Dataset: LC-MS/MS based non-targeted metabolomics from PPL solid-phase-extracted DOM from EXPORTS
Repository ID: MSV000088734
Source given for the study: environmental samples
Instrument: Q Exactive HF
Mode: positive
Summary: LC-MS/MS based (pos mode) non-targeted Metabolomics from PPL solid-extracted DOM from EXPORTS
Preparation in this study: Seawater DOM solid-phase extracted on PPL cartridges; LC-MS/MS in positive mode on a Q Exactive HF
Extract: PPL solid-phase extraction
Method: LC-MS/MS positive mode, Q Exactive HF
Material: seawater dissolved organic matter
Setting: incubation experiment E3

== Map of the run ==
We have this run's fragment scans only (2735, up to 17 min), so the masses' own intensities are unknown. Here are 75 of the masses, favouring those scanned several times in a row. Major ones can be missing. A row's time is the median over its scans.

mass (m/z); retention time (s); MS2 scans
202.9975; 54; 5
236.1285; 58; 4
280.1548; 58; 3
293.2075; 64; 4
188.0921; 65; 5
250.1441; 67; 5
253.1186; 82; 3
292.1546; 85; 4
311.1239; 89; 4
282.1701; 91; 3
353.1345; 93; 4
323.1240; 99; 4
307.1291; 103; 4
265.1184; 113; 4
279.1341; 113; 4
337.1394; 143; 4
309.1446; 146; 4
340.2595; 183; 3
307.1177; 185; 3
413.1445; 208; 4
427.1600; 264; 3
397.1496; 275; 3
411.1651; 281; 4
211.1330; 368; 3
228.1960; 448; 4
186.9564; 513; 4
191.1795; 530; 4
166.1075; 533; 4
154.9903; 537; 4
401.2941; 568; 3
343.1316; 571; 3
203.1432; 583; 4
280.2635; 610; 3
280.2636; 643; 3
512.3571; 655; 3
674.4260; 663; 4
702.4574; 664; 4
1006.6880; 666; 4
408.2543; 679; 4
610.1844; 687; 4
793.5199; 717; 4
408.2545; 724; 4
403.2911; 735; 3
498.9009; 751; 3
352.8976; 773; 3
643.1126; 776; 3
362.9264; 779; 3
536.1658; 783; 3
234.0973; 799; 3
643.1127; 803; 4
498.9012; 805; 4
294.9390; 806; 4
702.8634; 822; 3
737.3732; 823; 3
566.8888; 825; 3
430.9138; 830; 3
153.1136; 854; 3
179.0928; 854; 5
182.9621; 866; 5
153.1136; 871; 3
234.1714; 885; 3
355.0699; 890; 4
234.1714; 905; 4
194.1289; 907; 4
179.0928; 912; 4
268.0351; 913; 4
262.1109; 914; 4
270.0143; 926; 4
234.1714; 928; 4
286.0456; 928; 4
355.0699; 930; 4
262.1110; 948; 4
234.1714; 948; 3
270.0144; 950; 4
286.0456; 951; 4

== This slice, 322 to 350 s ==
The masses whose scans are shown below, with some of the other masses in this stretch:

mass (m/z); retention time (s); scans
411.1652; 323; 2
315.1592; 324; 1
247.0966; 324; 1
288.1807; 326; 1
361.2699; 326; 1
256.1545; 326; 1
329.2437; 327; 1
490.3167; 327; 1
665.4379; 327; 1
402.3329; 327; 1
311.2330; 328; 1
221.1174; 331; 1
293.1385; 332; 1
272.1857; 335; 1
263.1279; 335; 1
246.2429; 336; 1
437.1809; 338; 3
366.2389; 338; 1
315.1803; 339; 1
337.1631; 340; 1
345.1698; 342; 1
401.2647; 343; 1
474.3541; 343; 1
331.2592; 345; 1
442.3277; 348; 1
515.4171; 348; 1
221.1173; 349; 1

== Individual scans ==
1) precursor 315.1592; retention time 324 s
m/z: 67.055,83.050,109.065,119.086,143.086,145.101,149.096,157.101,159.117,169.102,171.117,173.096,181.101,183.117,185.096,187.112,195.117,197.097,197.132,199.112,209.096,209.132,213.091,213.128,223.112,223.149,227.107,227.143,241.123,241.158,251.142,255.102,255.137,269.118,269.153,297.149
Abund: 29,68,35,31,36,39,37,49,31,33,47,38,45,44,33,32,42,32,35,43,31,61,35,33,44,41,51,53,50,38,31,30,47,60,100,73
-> The ion is C19H23O4+.
Assigned peaks:
- 67.055 C5H7+
- 83.050 C5H7O+
- 109.065 C7H9O+
- 119.086 C9H11+
- 143.086 C11H11+
- 145.101 C11H13+
- 149.096 C10H13O+
- 157.101 C12H13+
- 159.117 C12H15+
- 169.102 C13H13+
- 171.117 C13H15+
- 173.096 C12H13O+
- 181.101 C14H13+
- 183.117 C14H15+
- 185.096 C13H13O+
- 187.112 C13H15O+
- 195.117 C15H15+
- 197.097 C14H13O+
- 199.112 C14H15O+
- 209.096 C15H13O+
- 213.091 C14H13O2+
- 213.128 C15H17O+
- 223.112 C16H15O+
- 223.149 C17H19+
- 227.107 C15H15O2+
- 227.143 C16H19O+
- 241.123 C16H17O2+
- 255.102 C16H15O3+
- 269.118 C17H17O3+
- 297.149 C19H21O3+
Candidates for C19H22O4 [M+H]+, with the chance of each:
- CC1CC(=O)CC2CCC34C(=O)OC(CC3C)C3C(=O)C1=C2C34: 0.04
- C=CC1C2(C)C=CC(=O)C1(C)C1(C)OC3C(=CC)C(=O)OC3C21: 0.04
- CC1=C2CCC(C)C3(COC(c4ccoc4)C3=O)C2CC(=O)C1: 0.03
- other: 0.89

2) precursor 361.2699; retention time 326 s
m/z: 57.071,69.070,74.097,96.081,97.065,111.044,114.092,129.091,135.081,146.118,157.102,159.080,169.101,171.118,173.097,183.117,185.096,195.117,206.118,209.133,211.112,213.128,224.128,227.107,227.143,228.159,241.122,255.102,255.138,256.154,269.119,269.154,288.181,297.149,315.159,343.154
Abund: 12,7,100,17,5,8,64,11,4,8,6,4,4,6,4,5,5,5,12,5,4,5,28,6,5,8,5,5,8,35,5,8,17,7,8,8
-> Low-mass fragments fit 171.118 C13H15+, 157.102 C12H13+, 146.118 C7H16NO2+, 129.091 C7H13O2+, 114.092 C6H12NO+, 111.044 C6H7O2+, 96.081 C6H10N+, 74.097 C4H12N+, 69.070 C5H9+. Tentative formulas, best first: C18H37N2O5+ 0.30. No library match.

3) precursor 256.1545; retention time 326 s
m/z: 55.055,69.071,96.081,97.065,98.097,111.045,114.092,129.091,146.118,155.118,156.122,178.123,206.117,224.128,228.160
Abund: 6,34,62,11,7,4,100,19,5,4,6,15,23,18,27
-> The ion is C13H22NO4+. Class: Fatty Acyls.
Assigned peaks:
- 55.055 C4H7+
- 69.071 C5H9+
- 96.081 C6H10N+
- 97.065 C6H9O+
- 98.097 C6H12N+
- 114.092 C6H12NO+
- 129.091 C7H13O2+
- 146.118 C7H16NO2+
- 178.123 C11H16NO+
- 206.117 C12H16NO2+
- 224.128 C12H18NO3+
- 228.160 C12H22NO3+

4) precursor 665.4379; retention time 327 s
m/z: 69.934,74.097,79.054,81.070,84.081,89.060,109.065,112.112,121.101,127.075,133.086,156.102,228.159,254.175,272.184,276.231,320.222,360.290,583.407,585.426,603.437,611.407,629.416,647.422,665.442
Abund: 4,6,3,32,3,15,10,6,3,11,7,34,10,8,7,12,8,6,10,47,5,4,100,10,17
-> Low-mass fragments fit 156.102 C8H14NO2+, 133.086 C6H13O3+, 127.075 C7H11O2+, 112.112 C7H14N+, 109.065 C7H9O+, 89.060 C4H9O2+, 81.070 C6H9+, 74.097 C4H12N+. Formula: undetermined. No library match.

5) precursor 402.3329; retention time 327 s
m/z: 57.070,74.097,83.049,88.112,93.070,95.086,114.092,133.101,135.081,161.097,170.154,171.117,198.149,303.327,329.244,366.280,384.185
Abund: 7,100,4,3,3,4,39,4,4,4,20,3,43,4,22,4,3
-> Low-mass fragments fit 170.154 C10H20NO+, 114.092 C6H12NO+, 74.097 C4H12N+, 57.070 C4H9+. Formula: undetermined. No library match.

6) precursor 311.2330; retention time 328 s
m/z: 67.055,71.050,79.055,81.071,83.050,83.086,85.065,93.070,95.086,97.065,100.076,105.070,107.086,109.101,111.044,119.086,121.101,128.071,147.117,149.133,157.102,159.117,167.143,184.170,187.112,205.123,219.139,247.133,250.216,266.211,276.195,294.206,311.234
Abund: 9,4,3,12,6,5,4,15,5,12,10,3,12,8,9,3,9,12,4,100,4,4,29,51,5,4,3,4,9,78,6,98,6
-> Ion formula probably C17H31N2O3+.
Assigned peaks:
- 67.055 C5H7+
- 81.071 C6H9+
- 83.050 C5H7O+
- 83.086 C6H11+
- 93.070 C7H9+
- 95.086 C7H11+
- 97.065 C6H9O+
- 100.076 C5H10NO+
- 107.086 C8H11+
- 109.101 C8H13+
- 111.044 C6H7O2+
- 121.101 C9H13+
- 128.071 C6H10NO2+
- 149.133 C11H17+
- 159.117 C12H15+
- 167.143 C11H19O+
- 184.170 C11H22NO+
- 266.211 C16H28NO2+
- 294.206 C17H28NO3+
- 311.234 C17H31N2O3+ (precursor)

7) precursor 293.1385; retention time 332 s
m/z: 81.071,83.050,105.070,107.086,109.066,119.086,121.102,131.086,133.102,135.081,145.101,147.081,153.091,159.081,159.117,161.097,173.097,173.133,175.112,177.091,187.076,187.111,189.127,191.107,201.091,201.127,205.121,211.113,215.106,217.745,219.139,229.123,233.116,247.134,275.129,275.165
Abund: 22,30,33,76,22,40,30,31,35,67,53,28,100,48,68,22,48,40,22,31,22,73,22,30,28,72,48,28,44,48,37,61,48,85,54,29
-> C16H21O5+; most likely C16H20O5 as [M+H]+. No structure assigned.
Assigned peaks:
- 81.071 C6H9+
- 83.050 C5H7O+
- 105.070 C8H9+
- 107.086 C8H11+
- 109.066 C7H9O+
- 119.086 C9H11+
- 121.102 C9H13+
- 131.086 C10H11+
- 133.102 C10H13+
- 135.081 C9H11O+
- 145.101 C11H13+
- 147.081 C10H11O+
- 153.091 C9H13O2+
- 159.081 C11H11O+
- 159.117 C12H15+
- 161.097 C11H13O+
- 173.097 C12H13O+
- 173.133 C13H17+
- 175.112 C12H15O+
- 177.091 C11H13O2+
- 187.076 C12H11O2+
- 187.111 C13H15O+
- 189.127 C13H17O+
- 191.107 C12H15O2+
- 201.091 C13H13O2+
- 201.127 C14H17O+
- 211.113 C15H15O+
- 219.139 C14H19O2+
- 229.123 C15H17O2+
- 247.134 C15H19O3+
- 275.129 C16H19O4+
Candidates for C16H20O5 [M+H]+, with the chance of each:
- CC1C2(C)C(=O)OCC2(C)C23CC4OC4(C)C12CC(=O)O3: 0.10
- other: 0.90

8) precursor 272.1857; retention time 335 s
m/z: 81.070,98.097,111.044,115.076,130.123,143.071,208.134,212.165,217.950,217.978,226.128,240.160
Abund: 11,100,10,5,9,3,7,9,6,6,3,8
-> C14H26NO4+; most likely C14H25NO4 as [M+H]+. No structure assigned. Class: Fatty Acyls.
Assigned peaks:
- 81.070 C6H9+
- 98.097 C6H12N+
- 111.044 C6H7O2+
- 115.076 C6H11O2+
- 130.123 C7H16NO+
- 208.134 C12H18NO2+
- 212.165 C12H22NO2+
- 240.160 C13H22NO3+

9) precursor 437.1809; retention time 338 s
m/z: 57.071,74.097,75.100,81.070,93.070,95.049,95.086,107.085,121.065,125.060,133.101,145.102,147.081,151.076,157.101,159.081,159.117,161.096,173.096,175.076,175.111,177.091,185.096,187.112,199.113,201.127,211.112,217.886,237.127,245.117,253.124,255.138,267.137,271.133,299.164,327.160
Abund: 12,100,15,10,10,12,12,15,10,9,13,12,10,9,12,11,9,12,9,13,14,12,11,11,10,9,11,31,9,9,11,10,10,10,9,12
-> Ion formula probably C22H29O9+.
Assigned peaks:
- 57.071 C4H9+
- 81.070 C6H9+
- 93.070 C7H9+
- 95.049 C6H7O+
- 95.086 C7H11+
- 107.085 C8H11+
- 121.065 C8H9O+
- 125.060 C7H9O2+
- 133.101 C10H13+
- 145.102 C11H13+
- 147.081 C10H11O+
- 151.076 C9H11O2+
- 157.101 C12H13+
- 159.081 C11H11O+
- 159.117 C12H15+
- 161.096 C11H13O+
- 173.096 C12H13O+
- 175.076 C11H11O2+
- 175.111 C12H15O+
- 177.091 C11H13O2+
- 185.096 C13H13O+
- 187.112 C13H15O+
- 199.113 C14H15O+
- 211.112 C15H15O+
- 253.124 C17H17O2+
- 327.160 C20H23O4+

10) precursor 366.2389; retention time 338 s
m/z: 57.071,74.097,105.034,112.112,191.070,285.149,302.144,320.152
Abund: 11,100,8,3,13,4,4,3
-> Ion formula probably C19H32N3O4+. Another ion of the same compound would help confirm this.
Assigned peaks:
- 57.071 C4H9+
- 74.097 C4H12N+
- 105.034 C7H5O+
- 191.070 C11H11O3+

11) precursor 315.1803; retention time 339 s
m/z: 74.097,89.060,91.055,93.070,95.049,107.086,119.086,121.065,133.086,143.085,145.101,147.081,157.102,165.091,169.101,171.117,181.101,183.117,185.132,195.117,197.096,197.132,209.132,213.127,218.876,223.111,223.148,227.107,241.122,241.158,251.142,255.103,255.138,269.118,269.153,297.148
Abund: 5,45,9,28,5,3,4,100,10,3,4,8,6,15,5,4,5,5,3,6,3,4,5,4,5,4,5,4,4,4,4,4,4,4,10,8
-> Likely 2-[2-[2-[2-(2-phenoxyethoxy)ethoxy]ethoxy]ethoxy]ethanol, OCCOCCOCCOCCOCCOc1ccccc1 (C16H26O6, [M+H]+). Class: Phenol ethers.
Assigned peaks:
- 89.060 C4H9O2+ from *CCOCCO
- 91.055 C7H7+
- 93.070 C7H9+
- 95.049 C6H7O+ from *Oc1ccccc1
- 119.086 C9H11+
- 121.065 C8H9O+ from *CCOc1ccccc1
- 133.086 C6H13O3+ from *CCOCCOCCO
- 147.081 C10H11O+
- 157.102 C12H13+
- 165.091 C10H13O2+ from *CCOCCOc1ccccc1
- 169.101 C13H13+
- 181.101 C14H13+
- 183.117 C14H15+
- 195.117 C15H15+
- 197.132 C15H17+
- 227.107 C15H15O2+
Candidates for C16H26O6 [M+H]+, with the chance of each:
- 2-[2-[2-[2-(2-phenoxyethoxy)ethoxy]ethoxy]ethoxy]ethanol, OCCOCCOCCOCCOCCOc1ccccc1: 0.71
- other: 0.29

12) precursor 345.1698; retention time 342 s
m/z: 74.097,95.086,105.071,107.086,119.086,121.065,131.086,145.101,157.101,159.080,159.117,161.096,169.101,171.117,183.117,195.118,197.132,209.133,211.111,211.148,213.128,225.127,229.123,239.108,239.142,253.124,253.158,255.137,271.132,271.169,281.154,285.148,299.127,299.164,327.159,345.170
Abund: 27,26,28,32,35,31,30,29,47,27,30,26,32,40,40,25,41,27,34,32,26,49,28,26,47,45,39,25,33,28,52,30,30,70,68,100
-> The ion is C20H25O5+.
Assigned peaks:
- 95.086 C7H11+
- 105.071 C8H9+
- 107.086 C8H11+
- 119.086 C9H11+
- 121.065 C8H9O+
- 131.086 C10H11+
- 145.101 C11H13+
- 157.101 C12H13+
- 159.080 C11H11O+
- 159.117 C12H15+
- 161.096 C11H13O+
- 169.101 C13H13+
- 171.117 C13H15+
- 183.117 C14H15+
- 195.118 C15H15+
- 197.132 C15H17+
- 209.133 C16H17+
- 211.111 C15H15O+
- 211.148 C16H19+
- 213.128 C15H17O+
- 225.127 C16H17O+
- 229.123 C15H17O2+
- 239.108 C16H15O2+
- 253.124 C17H17O2+
- 281.154 C19H21O2+
- 345.170 C20H25O5+ (precursor)

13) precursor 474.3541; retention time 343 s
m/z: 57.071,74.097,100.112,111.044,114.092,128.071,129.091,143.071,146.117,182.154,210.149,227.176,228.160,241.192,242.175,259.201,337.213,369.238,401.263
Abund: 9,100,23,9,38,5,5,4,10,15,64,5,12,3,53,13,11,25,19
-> Ion formula probably C24H48N3O6+. A better scan would help confirm this.
Assigned peaks:
- 57.071 C4H9+
- 74.097 C4H12N+
- 100.112 C6H14N+
- 111.044 C6H7O2+
- 114.092 C6H12NO+
- 128.071 C6H10NO2+
- 129.091 C7H13O2+
- 146.117 C7H16NO2+
- 182.154 C11H20NO+
- 210.149 C12H20NO2+
- 227.176 C12H23N2O2+
- 228.160 C12H22NO3+
- 242.175 C13H24NO3+

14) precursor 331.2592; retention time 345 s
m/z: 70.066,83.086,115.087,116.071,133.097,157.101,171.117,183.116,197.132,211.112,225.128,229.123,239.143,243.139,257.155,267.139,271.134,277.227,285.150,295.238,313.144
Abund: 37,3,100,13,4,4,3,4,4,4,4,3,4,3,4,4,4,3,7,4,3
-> C17H35N2O4+; most likely C17H34N2O4 as [M+H]+. No structure assigned. Class: Carboxylic acids and derivatives.
Assigned peaks:
- 70.066 C4H8N+
- 115.087 C5H11N2O+
- 116.071 C5H10NO2+
- 157.101 C12H13+

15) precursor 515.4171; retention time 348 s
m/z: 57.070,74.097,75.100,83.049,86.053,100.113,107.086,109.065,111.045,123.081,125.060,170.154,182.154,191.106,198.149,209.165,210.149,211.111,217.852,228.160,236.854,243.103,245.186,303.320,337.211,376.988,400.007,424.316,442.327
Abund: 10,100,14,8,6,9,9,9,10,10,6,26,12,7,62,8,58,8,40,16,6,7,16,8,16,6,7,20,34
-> Low-mass fragments fit 125.060 C7H9O2+, 123.081 C8H11O+, 111.045 C6H7O2+, 109.065 C7H9O+, 107.086 C8H11+, 100.113 C6H14N+, 83.049 C5H7O+, 74.097 C4H12N+, 57.070 C4H9+. Tentative formulas, best first: C27H55N4O5+ 0.12. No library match.

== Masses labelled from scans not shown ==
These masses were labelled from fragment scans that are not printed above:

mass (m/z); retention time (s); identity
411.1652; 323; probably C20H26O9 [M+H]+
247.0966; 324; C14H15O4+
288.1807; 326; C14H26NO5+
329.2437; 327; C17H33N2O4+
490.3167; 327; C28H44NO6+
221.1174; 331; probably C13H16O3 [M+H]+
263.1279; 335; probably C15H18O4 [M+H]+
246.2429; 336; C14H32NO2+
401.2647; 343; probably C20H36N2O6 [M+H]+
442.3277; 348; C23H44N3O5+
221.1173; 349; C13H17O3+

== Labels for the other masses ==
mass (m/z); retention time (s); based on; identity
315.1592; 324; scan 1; C19H23O4+
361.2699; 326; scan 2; no label
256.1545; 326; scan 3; C13H22NO4+
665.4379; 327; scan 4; no label
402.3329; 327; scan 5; no label
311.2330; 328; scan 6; tentatively C17H31N2O3+
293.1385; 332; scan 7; probably C16H20O5 [M+H]+
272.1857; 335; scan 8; probably C14H25NO4 [M+H]+
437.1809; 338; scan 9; tentatively C22H29O9+
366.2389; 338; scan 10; tentatively C19H32N3O4+
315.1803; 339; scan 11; likely 2-[2-[2-[2-(2-phenoxyethoxy)ethoxy]ethoxy]ethoxy]ethanol, C16H26O6 [M+H]+, usually a lab contaminant
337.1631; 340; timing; probably [M+Na]+ of the molecule that gives 315.1803 (C16H26O6), usually a lab contaminant
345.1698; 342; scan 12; C20H25O5+
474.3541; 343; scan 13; tentatively C24H48N3O6+
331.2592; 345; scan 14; probably C17H34N2O4 [M+H]+
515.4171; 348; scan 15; no label

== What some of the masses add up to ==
- At 339 s, 2 masses probably come from one molecule, likely 2-[2-[2-[2-(2-phenoxyethoxy)ethoxy]ethoxy]ethoxy]ethanol (C16H26O6), usually a lab contaminant: 315.1803 [M+H]+ and 337.1631 [M+Na]+.